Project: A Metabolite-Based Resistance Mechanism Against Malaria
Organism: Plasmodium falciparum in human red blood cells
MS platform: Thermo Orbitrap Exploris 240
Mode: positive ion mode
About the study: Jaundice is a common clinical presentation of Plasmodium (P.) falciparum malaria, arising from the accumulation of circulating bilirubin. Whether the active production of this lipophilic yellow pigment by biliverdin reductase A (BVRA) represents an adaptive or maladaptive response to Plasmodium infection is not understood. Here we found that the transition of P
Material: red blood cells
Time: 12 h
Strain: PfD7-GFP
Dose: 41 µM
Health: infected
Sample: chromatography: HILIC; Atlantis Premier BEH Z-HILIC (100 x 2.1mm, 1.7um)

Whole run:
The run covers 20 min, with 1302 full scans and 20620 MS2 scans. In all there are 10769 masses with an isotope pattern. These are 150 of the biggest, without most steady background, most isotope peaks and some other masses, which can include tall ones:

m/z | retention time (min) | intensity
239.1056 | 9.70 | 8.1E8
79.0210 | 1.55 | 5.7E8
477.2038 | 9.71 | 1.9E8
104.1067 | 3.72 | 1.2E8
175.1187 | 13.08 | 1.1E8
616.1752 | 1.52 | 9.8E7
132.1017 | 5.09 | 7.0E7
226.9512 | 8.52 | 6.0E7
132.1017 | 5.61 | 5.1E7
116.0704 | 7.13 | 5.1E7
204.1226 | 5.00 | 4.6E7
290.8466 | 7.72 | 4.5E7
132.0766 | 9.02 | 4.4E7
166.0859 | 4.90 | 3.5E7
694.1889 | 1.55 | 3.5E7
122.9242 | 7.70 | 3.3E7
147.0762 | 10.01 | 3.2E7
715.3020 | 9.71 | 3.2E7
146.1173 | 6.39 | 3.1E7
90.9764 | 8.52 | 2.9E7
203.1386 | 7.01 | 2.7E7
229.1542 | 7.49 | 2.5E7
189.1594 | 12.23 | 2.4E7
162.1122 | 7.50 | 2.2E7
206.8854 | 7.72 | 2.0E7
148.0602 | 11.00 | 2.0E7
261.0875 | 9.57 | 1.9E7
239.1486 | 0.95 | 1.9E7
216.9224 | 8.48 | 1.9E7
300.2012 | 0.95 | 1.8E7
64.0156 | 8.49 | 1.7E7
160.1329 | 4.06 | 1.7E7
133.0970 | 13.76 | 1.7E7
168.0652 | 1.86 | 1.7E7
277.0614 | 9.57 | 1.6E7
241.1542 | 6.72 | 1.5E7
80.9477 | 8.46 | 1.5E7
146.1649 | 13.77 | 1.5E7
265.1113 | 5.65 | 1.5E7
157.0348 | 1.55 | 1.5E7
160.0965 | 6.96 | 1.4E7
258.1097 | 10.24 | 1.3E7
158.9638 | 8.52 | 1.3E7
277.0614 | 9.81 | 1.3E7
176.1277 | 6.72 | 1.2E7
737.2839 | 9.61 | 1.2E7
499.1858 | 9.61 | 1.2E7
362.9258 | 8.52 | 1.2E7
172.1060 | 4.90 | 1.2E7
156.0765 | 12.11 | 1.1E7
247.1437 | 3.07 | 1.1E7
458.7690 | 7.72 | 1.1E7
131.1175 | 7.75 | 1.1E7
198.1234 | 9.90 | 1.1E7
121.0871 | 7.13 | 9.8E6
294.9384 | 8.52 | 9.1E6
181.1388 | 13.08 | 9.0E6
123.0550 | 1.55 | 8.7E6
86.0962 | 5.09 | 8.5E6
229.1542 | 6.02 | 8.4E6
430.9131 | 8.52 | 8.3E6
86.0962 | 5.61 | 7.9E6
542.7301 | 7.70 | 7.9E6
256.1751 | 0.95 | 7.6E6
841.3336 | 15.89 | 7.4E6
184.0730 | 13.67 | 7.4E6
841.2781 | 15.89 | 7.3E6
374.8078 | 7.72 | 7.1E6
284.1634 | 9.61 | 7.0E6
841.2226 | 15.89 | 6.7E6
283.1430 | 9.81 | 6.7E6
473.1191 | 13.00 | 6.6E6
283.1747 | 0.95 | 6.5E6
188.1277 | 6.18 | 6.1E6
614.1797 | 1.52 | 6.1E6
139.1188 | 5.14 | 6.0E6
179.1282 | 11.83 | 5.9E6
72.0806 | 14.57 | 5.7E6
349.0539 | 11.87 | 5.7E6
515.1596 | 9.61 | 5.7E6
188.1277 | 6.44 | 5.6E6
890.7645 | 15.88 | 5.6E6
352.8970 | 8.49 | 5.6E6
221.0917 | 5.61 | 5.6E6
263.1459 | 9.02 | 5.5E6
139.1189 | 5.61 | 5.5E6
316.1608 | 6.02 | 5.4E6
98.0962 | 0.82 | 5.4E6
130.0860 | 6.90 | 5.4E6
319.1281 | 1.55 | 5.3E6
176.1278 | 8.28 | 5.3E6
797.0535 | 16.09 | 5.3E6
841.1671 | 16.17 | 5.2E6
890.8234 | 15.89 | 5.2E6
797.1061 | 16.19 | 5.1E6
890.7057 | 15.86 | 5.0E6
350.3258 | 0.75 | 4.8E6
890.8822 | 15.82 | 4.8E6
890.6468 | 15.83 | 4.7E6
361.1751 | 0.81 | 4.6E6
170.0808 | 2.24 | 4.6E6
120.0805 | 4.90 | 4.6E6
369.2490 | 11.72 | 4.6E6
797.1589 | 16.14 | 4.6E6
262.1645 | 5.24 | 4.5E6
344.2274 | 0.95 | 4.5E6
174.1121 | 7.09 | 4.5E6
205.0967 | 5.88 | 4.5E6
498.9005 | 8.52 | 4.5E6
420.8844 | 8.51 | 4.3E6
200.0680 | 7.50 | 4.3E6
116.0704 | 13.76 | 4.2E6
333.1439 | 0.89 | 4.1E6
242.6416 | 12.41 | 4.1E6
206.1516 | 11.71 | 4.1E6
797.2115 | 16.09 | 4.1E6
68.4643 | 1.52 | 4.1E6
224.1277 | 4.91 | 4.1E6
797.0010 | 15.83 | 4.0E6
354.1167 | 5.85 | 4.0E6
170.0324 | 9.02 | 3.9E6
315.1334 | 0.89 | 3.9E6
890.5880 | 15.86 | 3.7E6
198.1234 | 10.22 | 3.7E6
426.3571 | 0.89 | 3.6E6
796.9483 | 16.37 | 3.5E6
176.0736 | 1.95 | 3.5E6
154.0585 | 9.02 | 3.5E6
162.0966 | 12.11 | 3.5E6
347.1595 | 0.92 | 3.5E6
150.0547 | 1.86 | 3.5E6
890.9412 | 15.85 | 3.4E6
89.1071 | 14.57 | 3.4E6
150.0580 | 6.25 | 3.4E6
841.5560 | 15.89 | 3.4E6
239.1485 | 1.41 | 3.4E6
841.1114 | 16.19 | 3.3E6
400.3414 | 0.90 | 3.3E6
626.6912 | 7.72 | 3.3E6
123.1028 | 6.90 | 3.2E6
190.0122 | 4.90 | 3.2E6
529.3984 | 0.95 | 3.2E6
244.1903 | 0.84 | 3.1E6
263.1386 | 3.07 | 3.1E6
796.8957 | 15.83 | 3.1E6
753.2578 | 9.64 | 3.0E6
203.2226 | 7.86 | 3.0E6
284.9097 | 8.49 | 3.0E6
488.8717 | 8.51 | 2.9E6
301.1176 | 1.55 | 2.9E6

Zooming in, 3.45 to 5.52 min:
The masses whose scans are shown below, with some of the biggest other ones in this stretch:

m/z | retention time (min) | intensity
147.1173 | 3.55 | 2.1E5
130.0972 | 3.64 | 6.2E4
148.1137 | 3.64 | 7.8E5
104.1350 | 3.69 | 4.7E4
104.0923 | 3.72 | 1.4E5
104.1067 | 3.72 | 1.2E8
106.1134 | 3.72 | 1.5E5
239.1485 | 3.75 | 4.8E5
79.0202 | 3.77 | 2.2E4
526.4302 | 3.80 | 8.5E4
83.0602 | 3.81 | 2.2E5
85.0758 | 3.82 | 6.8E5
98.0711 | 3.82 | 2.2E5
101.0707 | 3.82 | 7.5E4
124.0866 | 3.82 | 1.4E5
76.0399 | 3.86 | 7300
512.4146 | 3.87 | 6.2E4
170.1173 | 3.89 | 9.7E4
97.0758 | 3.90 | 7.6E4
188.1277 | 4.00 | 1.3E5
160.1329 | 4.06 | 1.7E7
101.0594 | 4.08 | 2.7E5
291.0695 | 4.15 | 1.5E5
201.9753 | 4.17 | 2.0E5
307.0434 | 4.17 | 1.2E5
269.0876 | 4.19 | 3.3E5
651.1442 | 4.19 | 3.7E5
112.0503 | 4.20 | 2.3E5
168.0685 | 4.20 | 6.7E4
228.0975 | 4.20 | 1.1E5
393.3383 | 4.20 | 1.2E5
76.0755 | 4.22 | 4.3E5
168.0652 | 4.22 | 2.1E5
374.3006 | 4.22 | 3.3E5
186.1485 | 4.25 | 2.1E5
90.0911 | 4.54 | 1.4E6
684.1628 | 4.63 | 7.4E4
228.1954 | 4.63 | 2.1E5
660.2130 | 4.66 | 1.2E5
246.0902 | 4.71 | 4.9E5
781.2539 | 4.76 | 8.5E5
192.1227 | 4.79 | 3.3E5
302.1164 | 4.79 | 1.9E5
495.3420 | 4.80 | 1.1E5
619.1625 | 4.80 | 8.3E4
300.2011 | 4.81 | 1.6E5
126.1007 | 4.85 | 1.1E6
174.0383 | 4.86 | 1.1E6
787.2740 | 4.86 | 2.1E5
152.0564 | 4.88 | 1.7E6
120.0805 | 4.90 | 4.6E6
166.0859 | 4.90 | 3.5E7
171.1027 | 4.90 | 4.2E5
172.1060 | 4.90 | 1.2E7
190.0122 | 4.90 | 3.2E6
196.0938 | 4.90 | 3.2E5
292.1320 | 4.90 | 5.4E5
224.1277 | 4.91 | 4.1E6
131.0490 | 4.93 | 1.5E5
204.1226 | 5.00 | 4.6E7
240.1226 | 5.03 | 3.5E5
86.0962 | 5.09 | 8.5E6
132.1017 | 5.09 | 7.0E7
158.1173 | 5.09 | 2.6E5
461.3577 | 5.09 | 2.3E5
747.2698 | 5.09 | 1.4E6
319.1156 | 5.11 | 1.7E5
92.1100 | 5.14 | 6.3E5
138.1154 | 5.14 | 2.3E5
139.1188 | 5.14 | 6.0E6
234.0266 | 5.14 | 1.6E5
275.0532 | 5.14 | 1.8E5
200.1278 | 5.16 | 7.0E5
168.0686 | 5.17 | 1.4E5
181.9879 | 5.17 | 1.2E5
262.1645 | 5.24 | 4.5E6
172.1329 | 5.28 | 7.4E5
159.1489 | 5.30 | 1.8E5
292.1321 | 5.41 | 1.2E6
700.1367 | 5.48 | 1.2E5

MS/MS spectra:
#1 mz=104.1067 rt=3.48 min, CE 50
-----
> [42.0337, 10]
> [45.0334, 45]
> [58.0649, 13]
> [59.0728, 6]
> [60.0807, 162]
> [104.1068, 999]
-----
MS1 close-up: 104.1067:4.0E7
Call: Choline, C[N+](C)(C)CCO; C5H14NO, [M]+. No standard was run. Estimated probability 0.94. Class: Organonitrogen compounds.
Chance of each structure for C5H14NO [M]+:
Choline, C[N+](C)(C)CCO (0.94)
other (0.06)
Peak formulas, by exact mass:
104.1068 C5H14NO+ precursor
60.0807 C3H10N+ protonated trimethylamine
58.0649 C3H8N+ dimethyliminium
45.0334 C2H5O+ loss of C3H9N
42.0337 C2H4N+

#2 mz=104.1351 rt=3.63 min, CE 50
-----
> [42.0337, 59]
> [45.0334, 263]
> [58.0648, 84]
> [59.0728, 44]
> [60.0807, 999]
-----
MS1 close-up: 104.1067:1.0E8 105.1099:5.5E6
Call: No annotation. The spectrum may be mixed.

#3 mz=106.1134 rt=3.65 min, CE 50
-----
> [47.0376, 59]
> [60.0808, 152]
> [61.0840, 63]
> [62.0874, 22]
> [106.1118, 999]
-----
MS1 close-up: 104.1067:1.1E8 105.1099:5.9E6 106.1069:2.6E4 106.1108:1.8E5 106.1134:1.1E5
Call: Ion formula probably C5H14NO+. The selected precursor is its M+2 isotope peak. Estimated probability 0.89.

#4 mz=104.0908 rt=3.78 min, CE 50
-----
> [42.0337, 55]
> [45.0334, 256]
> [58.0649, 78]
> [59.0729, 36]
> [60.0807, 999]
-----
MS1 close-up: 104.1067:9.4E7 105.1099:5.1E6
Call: Not annotated. The spectrum may be mixed.

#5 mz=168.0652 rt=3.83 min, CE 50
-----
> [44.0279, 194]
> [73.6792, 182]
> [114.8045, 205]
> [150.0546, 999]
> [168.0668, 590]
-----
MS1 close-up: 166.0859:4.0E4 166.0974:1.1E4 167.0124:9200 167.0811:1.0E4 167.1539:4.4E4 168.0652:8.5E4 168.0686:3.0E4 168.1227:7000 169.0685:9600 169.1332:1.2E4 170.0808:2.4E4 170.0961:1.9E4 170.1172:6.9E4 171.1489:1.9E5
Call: Ion C8H10NO3+, likely [M+H]+ of C8H9NO3; structure open. Estimated probability 0.77.
Chance of each structure for C8H9NO3 [M+H]+:
Pyridoxal, Cc1ncc(CO)c(C=O)c1O (0.05)
5-oxo-3,6,7,8-tetrahydropyrrolizine-2-carboxylic acid, O=C(O)C1=CC2CCC(=O)N2C1 (0.05)
other (0.90)
Peak formulas, by exact mass:
168.0668 C8H10NO3+ precursor
150.0546 C8H8NO2+ loss of H2O

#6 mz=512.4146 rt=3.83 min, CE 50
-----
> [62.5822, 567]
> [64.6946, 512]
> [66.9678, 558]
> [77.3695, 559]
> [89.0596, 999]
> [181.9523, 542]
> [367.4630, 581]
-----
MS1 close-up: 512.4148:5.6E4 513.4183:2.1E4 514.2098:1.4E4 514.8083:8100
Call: Composition C26H58NO8+; not identified further. A better scan would help confirm this. Some main peaks are unassigned, so the spectrum may be mixed.

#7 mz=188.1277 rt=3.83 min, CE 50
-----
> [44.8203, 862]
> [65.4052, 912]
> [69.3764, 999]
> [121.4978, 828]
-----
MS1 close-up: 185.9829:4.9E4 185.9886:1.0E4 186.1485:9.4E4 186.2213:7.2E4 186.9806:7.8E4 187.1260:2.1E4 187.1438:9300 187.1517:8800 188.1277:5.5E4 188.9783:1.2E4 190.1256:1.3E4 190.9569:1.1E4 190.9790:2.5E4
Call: Ion formula probably C9H18NO3+. A better scan would help confirm this. Some main peaks are unassigned, so the spectrum may be mixed.

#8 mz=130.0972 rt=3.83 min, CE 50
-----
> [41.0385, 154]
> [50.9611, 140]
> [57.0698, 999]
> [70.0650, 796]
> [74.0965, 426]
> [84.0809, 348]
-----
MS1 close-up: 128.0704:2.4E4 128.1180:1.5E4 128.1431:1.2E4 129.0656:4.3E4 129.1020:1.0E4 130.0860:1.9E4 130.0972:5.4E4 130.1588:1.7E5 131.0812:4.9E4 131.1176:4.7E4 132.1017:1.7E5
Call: Ion C5H12N3O+, likely [M+H]+ of C5H11N3O; structure open. Estimated probability 0.77. The spectrum may be mixed.
Peak formulas, by exact mass:
74.0965 C4H12N+ loss of CN2O
70.0650 C4H8N+ loss of CH4N2O
57.0698 C4H9+ loss of CH3N3O
41.0385 C3H5+ loss of C2H7N3O

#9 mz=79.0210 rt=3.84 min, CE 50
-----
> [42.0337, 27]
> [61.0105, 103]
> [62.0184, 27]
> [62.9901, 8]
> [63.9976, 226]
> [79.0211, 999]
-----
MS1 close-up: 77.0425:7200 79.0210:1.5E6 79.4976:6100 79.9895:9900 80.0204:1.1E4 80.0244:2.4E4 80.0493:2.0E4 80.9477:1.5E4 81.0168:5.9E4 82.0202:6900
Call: [M+H]+ of C2H6OS, probably Dimethyl sulfoxide, C[S+](C)[O-]. Estimated probability 0.77.
Chance of each structure for C2H6OS [M+H]+:
Dimethyl sulfoxide, C[S+](C)[O-] (0.77)
other (0.23)
Peak formulas, by exact mass:
79.0211 C2H7OS+ precursor
61.0105 C2H5S+ loss of H2O

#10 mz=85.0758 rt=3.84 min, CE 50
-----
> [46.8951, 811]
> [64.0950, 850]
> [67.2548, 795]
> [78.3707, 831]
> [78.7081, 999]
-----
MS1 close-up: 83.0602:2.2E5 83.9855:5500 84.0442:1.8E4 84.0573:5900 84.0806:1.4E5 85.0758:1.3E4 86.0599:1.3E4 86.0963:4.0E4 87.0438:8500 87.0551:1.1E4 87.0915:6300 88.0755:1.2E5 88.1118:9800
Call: Composition C4H9N2+; not identified further. A better scan would help confirm this. Some main peaks are unassigned, so the spectrum may be mixed.

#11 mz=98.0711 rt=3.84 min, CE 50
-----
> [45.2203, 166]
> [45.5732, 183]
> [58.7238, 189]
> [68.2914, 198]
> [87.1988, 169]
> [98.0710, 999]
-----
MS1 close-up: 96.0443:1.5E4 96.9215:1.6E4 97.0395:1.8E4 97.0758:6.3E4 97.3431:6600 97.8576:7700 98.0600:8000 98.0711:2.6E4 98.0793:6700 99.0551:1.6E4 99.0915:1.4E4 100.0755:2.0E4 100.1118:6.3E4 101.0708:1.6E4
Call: Composition C4H8N3+; not identified further. A better scan would help confirm this.

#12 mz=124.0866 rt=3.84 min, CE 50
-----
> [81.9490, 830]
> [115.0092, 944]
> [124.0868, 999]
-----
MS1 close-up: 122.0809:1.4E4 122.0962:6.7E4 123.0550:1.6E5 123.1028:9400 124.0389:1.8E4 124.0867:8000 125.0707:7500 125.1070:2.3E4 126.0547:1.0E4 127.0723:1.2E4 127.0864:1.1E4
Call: Composition C6H10N3+; not identified further. A better scan would help confirm this. The spectrum may be mixed.

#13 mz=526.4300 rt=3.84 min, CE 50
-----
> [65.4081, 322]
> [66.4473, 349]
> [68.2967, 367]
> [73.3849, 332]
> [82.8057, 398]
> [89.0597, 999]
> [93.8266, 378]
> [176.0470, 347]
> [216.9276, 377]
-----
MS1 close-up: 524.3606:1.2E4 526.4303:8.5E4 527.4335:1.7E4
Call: Ion formula probably C27H60NO8+. A better scan would help confirm this. Some main peaks are unassigned, so the spectrum may be mixed.

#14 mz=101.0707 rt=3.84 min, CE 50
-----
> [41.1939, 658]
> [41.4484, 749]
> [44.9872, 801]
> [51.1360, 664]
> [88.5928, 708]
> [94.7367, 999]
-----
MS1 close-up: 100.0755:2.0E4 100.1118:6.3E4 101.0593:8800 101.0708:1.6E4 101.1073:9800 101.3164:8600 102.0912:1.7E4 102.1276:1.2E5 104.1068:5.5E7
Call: Composition C4H9N2O+; not identified further. A better scan would help confirm this. Some main peaks are unassigned, so the spectrum may be mixed. The spectrum may be mixed.

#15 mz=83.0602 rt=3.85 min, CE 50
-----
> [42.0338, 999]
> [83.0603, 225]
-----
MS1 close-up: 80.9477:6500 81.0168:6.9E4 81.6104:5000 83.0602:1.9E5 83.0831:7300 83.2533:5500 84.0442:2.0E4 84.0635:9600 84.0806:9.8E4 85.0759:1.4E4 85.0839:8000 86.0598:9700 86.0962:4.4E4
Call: Composition C4H7N2+; not identified further. A better scan would help confirm this. Estimated probability 0.98.
Peak formulas, by exact mass:
83.0603 C4H7N2+ precursor
42.0338 C2H4N+ loss of C2H3N

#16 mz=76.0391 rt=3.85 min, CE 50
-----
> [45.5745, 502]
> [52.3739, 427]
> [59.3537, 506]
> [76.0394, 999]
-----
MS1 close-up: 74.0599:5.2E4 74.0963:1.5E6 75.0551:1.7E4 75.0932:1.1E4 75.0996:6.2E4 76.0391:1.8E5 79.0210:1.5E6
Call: Composition C2H6NO2+; not identified further. A better scan would help confirm this. Some main peaks are unassigned, so the spectrum may be mixed.

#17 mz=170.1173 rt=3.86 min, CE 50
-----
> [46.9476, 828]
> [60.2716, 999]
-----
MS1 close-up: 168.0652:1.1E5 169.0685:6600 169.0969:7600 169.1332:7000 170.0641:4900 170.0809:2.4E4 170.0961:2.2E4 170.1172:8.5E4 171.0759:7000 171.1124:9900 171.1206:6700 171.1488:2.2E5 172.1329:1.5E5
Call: Composition C9H16NO2+; not identified further. A better scan would help confirm this. Some main peaks are unassigned, so the spectrum may be mixed.

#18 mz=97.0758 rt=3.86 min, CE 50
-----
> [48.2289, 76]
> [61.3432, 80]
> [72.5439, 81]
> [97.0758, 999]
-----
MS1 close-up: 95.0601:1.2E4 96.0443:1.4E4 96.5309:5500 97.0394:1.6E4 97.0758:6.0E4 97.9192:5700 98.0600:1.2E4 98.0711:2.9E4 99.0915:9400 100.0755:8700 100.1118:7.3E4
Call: Composition C5H9N2+; not identified further. A better scan would help confirm this.

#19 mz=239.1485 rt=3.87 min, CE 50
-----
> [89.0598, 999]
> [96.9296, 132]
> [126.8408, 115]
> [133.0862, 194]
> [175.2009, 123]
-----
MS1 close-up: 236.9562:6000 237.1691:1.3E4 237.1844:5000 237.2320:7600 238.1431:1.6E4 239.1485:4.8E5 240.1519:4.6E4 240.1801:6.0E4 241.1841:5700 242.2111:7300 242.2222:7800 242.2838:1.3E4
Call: Tentatively pentaethylene glycol, OCCOCCOCCOCCOCCO (C10H22O6, [M+H]+). Estimated probability 0.55.
Chance of each structure for C10H22O6 [M+H]+:
pentaethylene glycol, OCCOCCOCCOCCOCCO (0.55)
other (0.45)
Peak formulas, by exact mass:
133.0862 C6H13O3+
89.0598 C4H9O2+

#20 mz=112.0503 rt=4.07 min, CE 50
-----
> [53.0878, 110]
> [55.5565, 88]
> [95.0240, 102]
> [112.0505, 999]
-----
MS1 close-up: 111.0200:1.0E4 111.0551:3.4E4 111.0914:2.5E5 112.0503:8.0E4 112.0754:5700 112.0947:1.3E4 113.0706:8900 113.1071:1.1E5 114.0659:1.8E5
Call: Composition C4H6N3O+; not identified further. A better scan would help confirm this.

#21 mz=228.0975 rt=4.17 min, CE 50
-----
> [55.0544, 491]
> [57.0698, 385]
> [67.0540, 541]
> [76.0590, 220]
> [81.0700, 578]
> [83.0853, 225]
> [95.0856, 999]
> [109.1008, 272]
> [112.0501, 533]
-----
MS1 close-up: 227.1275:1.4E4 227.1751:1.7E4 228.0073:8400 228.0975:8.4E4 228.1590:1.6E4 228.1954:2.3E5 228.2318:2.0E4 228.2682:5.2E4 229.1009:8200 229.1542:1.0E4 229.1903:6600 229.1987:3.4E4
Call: Tentatively Deoxycytidine, N=c1ccn(C2CC(O)C(CO)O2)c(O)n1 (C9H13N3O4, [M+H]+). Estimated probability 0.64. The spectrum may be mixed.
Chance of each structure for C9H13N3O4 [M+H]+:
Deoxycytidine, N=c1ccn(C2CC(O)C(CO)O2)c(O)n1 (0.64)
other (0.36)
Peak formulas, by exact mass:
112.0501 C4H6N3O+
109.1008 C8H13+
95.0856 C7H11+
83.0853 C6H11+
81.0700 C6H9+
67.0540 C5H7+
57.0698 C4H9+
55.0544 C4H7+

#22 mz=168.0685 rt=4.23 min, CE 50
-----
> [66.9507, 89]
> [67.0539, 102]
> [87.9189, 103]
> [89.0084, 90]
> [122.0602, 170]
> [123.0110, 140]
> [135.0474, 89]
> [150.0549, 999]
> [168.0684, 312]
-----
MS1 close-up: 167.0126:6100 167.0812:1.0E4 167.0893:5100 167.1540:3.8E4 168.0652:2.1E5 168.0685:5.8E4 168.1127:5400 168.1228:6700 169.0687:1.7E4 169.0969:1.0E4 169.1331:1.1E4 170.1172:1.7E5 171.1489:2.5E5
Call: Unknown. The spectrum may be mixed.

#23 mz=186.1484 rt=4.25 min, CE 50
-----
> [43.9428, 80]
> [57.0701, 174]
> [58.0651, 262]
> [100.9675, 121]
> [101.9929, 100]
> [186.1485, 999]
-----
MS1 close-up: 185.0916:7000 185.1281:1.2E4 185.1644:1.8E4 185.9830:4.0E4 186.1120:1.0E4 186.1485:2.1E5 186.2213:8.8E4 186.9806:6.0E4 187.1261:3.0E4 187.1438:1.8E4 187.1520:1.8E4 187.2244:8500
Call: Ion C10H20NO2+, likely [M+H]+ of C10H19NO2; structure open. Estimated probability 0.74.
Peak formulas, by exact mass:
186.1485 C10H20NO2+ precursor
58.0651 C3H8N+
57.0701 C4H9+

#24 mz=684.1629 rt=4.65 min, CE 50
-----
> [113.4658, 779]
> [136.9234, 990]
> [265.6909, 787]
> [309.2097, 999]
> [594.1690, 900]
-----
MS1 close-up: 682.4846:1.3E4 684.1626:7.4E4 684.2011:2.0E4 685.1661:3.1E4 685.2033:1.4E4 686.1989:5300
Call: Likely siloxane background ion. A better scan would help confirm this. Estimated probability 0.93.

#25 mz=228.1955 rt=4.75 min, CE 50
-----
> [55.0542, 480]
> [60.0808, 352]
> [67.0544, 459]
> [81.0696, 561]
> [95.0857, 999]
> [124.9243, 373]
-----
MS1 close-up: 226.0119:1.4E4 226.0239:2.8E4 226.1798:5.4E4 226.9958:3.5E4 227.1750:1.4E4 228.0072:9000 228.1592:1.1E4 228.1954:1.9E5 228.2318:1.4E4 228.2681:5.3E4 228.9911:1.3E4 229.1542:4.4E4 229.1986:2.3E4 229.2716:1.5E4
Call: Composition C13H26NO2+; not identified further. Estimated probability 1.00.
Peak formulas, by exact mass:
95.0857 C7H11+
81.0696 C6H9+
67.0544 C5H7+
55.0542 C4H7+

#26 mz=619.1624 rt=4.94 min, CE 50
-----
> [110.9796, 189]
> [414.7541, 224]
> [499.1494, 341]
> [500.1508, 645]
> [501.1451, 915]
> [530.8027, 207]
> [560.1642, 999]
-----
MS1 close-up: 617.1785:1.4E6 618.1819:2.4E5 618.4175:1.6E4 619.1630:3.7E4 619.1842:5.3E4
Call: Ion formula probably C27H32NaO15+. A better scan would help confirm this. The spectrum may be mixed.

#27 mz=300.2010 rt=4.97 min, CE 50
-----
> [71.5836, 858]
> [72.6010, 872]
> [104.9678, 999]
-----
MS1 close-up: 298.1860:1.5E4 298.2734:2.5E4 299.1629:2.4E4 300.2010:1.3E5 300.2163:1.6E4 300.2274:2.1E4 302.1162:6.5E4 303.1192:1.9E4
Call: Composition C12H30NO7+; not identified further. A better scan would help confirm this. Some main peaks are unassigned, so the spectrum may be mixed.

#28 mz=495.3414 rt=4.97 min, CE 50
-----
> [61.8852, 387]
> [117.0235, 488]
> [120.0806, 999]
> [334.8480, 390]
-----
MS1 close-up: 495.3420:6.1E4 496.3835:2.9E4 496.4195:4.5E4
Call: Ion formula probably C27H47N2O6+. A better scan would help confirm this. Some main peaks are unassigned, so the spectrum may be mixed.

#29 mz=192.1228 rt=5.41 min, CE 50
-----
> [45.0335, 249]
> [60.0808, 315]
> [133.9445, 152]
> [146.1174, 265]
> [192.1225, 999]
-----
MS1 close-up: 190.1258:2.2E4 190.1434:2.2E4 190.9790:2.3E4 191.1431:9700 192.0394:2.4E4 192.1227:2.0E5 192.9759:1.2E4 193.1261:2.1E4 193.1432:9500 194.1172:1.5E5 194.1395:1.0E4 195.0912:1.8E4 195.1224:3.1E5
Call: Composition C8H18NO4+; not identified further. Estimated probability 0.98.
Peak formulas, by exact mass:
192.1225 C8H18NO4+ precursor
146.1174 C7H16NO2+ loss of CH2O2
60.0808 C3H10N+
45.0335 C2H5O+

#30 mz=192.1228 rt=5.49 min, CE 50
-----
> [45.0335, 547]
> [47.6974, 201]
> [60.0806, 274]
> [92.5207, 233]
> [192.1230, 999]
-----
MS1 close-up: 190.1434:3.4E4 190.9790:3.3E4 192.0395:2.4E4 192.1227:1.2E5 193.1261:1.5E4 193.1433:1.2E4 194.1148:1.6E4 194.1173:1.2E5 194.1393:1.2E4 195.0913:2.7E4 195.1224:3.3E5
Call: Composition C8H18NO4+; not identified further. Estimated probability 0.99.
Peak formulas, by exact mass:
192.1230 C8H18NO4+ precursor
60.0806 C3H10N+
45.0335 C2H5O+

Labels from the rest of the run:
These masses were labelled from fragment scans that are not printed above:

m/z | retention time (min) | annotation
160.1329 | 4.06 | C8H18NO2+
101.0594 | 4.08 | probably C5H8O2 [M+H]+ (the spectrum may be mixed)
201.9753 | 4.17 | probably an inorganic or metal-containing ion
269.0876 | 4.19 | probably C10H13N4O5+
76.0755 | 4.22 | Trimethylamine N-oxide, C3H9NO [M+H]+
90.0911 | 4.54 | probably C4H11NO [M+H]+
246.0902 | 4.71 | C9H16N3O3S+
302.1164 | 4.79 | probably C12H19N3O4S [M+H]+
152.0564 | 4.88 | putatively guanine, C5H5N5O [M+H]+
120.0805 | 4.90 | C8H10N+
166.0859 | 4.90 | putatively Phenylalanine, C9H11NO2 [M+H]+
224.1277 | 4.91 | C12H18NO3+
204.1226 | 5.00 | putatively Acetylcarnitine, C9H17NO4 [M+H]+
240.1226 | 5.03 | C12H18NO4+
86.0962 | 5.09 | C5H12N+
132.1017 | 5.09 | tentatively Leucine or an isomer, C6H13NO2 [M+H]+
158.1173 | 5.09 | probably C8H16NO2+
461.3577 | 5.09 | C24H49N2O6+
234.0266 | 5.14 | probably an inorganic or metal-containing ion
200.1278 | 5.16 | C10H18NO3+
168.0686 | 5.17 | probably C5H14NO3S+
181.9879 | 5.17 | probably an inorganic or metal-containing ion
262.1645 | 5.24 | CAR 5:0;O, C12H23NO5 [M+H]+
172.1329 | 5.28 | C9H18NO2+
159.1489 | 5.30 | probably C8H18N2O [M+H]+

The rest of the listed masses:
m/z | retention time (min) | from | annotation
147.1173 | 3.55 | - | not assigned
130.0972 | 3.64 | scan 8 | probably C5H11N3O [M+H]+ (the spectrum may be mixed)
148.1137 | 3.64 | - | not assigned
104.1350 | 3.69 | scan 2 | not assigned
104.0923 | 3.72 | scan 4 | not assigned
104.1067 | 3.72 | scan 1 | Choline, C5H14NO [M]+
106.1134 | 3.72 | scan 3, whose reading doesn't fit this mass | not assigned
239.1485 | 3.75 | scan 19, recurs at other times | tentatively pentaethylene glycol, C10H22O6 [M+H]+, usually a lab contaminant (perhaps background, or a peak's tail)
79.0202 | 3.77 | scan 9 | likely Dimethyl sulfoxide, C2H6OS [M+H]+, usually a lab contaminant
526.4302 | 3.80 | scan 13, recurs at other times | tentatively C27H60NO8+ (the spectrum may be mixed) (perhaps background, or a peak's tail)
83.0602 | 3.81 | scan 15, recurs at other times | probably C4H7N2+ (perhaps background, or a peak's tail)
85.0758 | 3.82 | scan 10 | probably C4H9N2+ (the spectrum may be mixed)
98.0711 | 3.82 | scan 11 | probably C4H8N3+
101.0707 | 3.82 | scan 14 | probably C4H9N2O+ (the spectrum may be mixed)
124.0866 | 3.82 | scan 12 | probably C6H10N3+ (the spectrum may be mixed)
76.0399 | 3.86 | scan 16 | probably C2H6NO2+ (the spectrum may be mixed)
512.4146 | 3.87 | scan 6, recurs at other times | probably C26H58NO8+ (the spectrum may be mixed) (perhaps background, or a peak's tail)
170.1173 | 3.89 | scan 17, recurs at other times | probably C9H16NO2+ (the spectrum may be mixed) (perhaps background, or a peak's tail)
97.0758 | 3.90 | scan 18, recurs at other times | probably C5H9N2+ (perhaps background, or a peak's tail)
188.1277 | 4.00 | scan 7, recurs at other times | tentatively C9H18NO3+ (the spectrum may be mixed) (perhaps background, or a peak's tail)
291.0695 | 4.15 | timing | probably [M+Na]+ of the molecule that gives 269.0876 (C10H12N4O5)
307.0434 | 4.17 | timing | probably [M+K]+ of the molecule that gives 269.0876 (C10H12N4O5)
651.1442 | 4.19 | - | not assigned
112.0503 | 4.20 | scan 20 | probably C4H6N3O+
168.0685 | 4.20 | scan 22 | not assigned
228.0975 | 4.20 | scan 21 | tentatively Deoxycytidine, C9H13N3O4 [M+H]+ (the spectrum may be mixed)
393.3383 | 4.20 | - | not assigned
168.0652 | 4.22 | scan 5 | probably C8H9NO3 [M+H]+
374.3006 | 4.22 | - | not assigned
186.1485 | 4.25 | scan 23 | probably C10H19NO2 [M+H]+
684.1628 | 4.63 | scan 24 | probably a siloxane background ion
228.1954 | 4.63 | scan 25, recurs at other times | C13H26NO2+ (perhaps background, or a peak's tail)
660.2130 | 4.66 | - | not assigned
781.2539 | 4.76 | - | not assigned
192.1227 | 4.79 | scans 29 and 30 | C8H18NO4+
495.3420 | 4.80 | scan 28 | tentatively C27H47N2O6+ (the spectrum may be mixed)
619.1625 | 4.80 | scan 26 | tentatively C27H32NaO15+ (the spectrum may be mixed)
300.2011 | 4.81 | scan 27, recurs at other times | probably C12H30NO7+ (the spectrum may be mixed) (perhaps background, or a peak's tail)
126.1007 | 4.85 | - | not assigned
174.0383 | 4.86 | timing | probably [M+Na]+ of the molecule that gives 152.0564 (putatively guanine)
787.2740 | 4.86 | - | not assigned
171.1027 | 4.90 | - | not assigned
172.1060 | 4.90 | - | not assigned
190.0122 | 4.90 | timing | probably [M+K]+ of the molecule that gives 152.0564 (putatively guanine)
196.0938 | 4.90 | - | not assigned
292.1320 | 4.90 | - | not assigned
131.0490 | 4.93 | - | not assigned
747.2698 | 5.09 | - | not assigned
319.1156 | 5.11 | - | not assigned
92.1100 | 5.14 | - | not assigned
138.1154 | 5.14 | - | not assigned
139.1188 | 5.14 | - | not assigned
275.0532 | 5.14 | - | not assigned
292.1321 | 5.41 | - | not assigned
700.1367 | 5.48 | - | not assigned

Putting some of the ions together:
- At 4.19 min, 3 masses probably come from one molecule, C10H12N4O5: 269.0876 [M+H]+, 291.0695 [M+Na]+ and 307.0434 [M+K]+.
- At 4.88 min, 3 masses probably come from one molecule, putatively guanine (C5H5N5O): 152.0564 [M+H]+, 174.0383 [M+Na]+ and 190.0122 [M+K]+.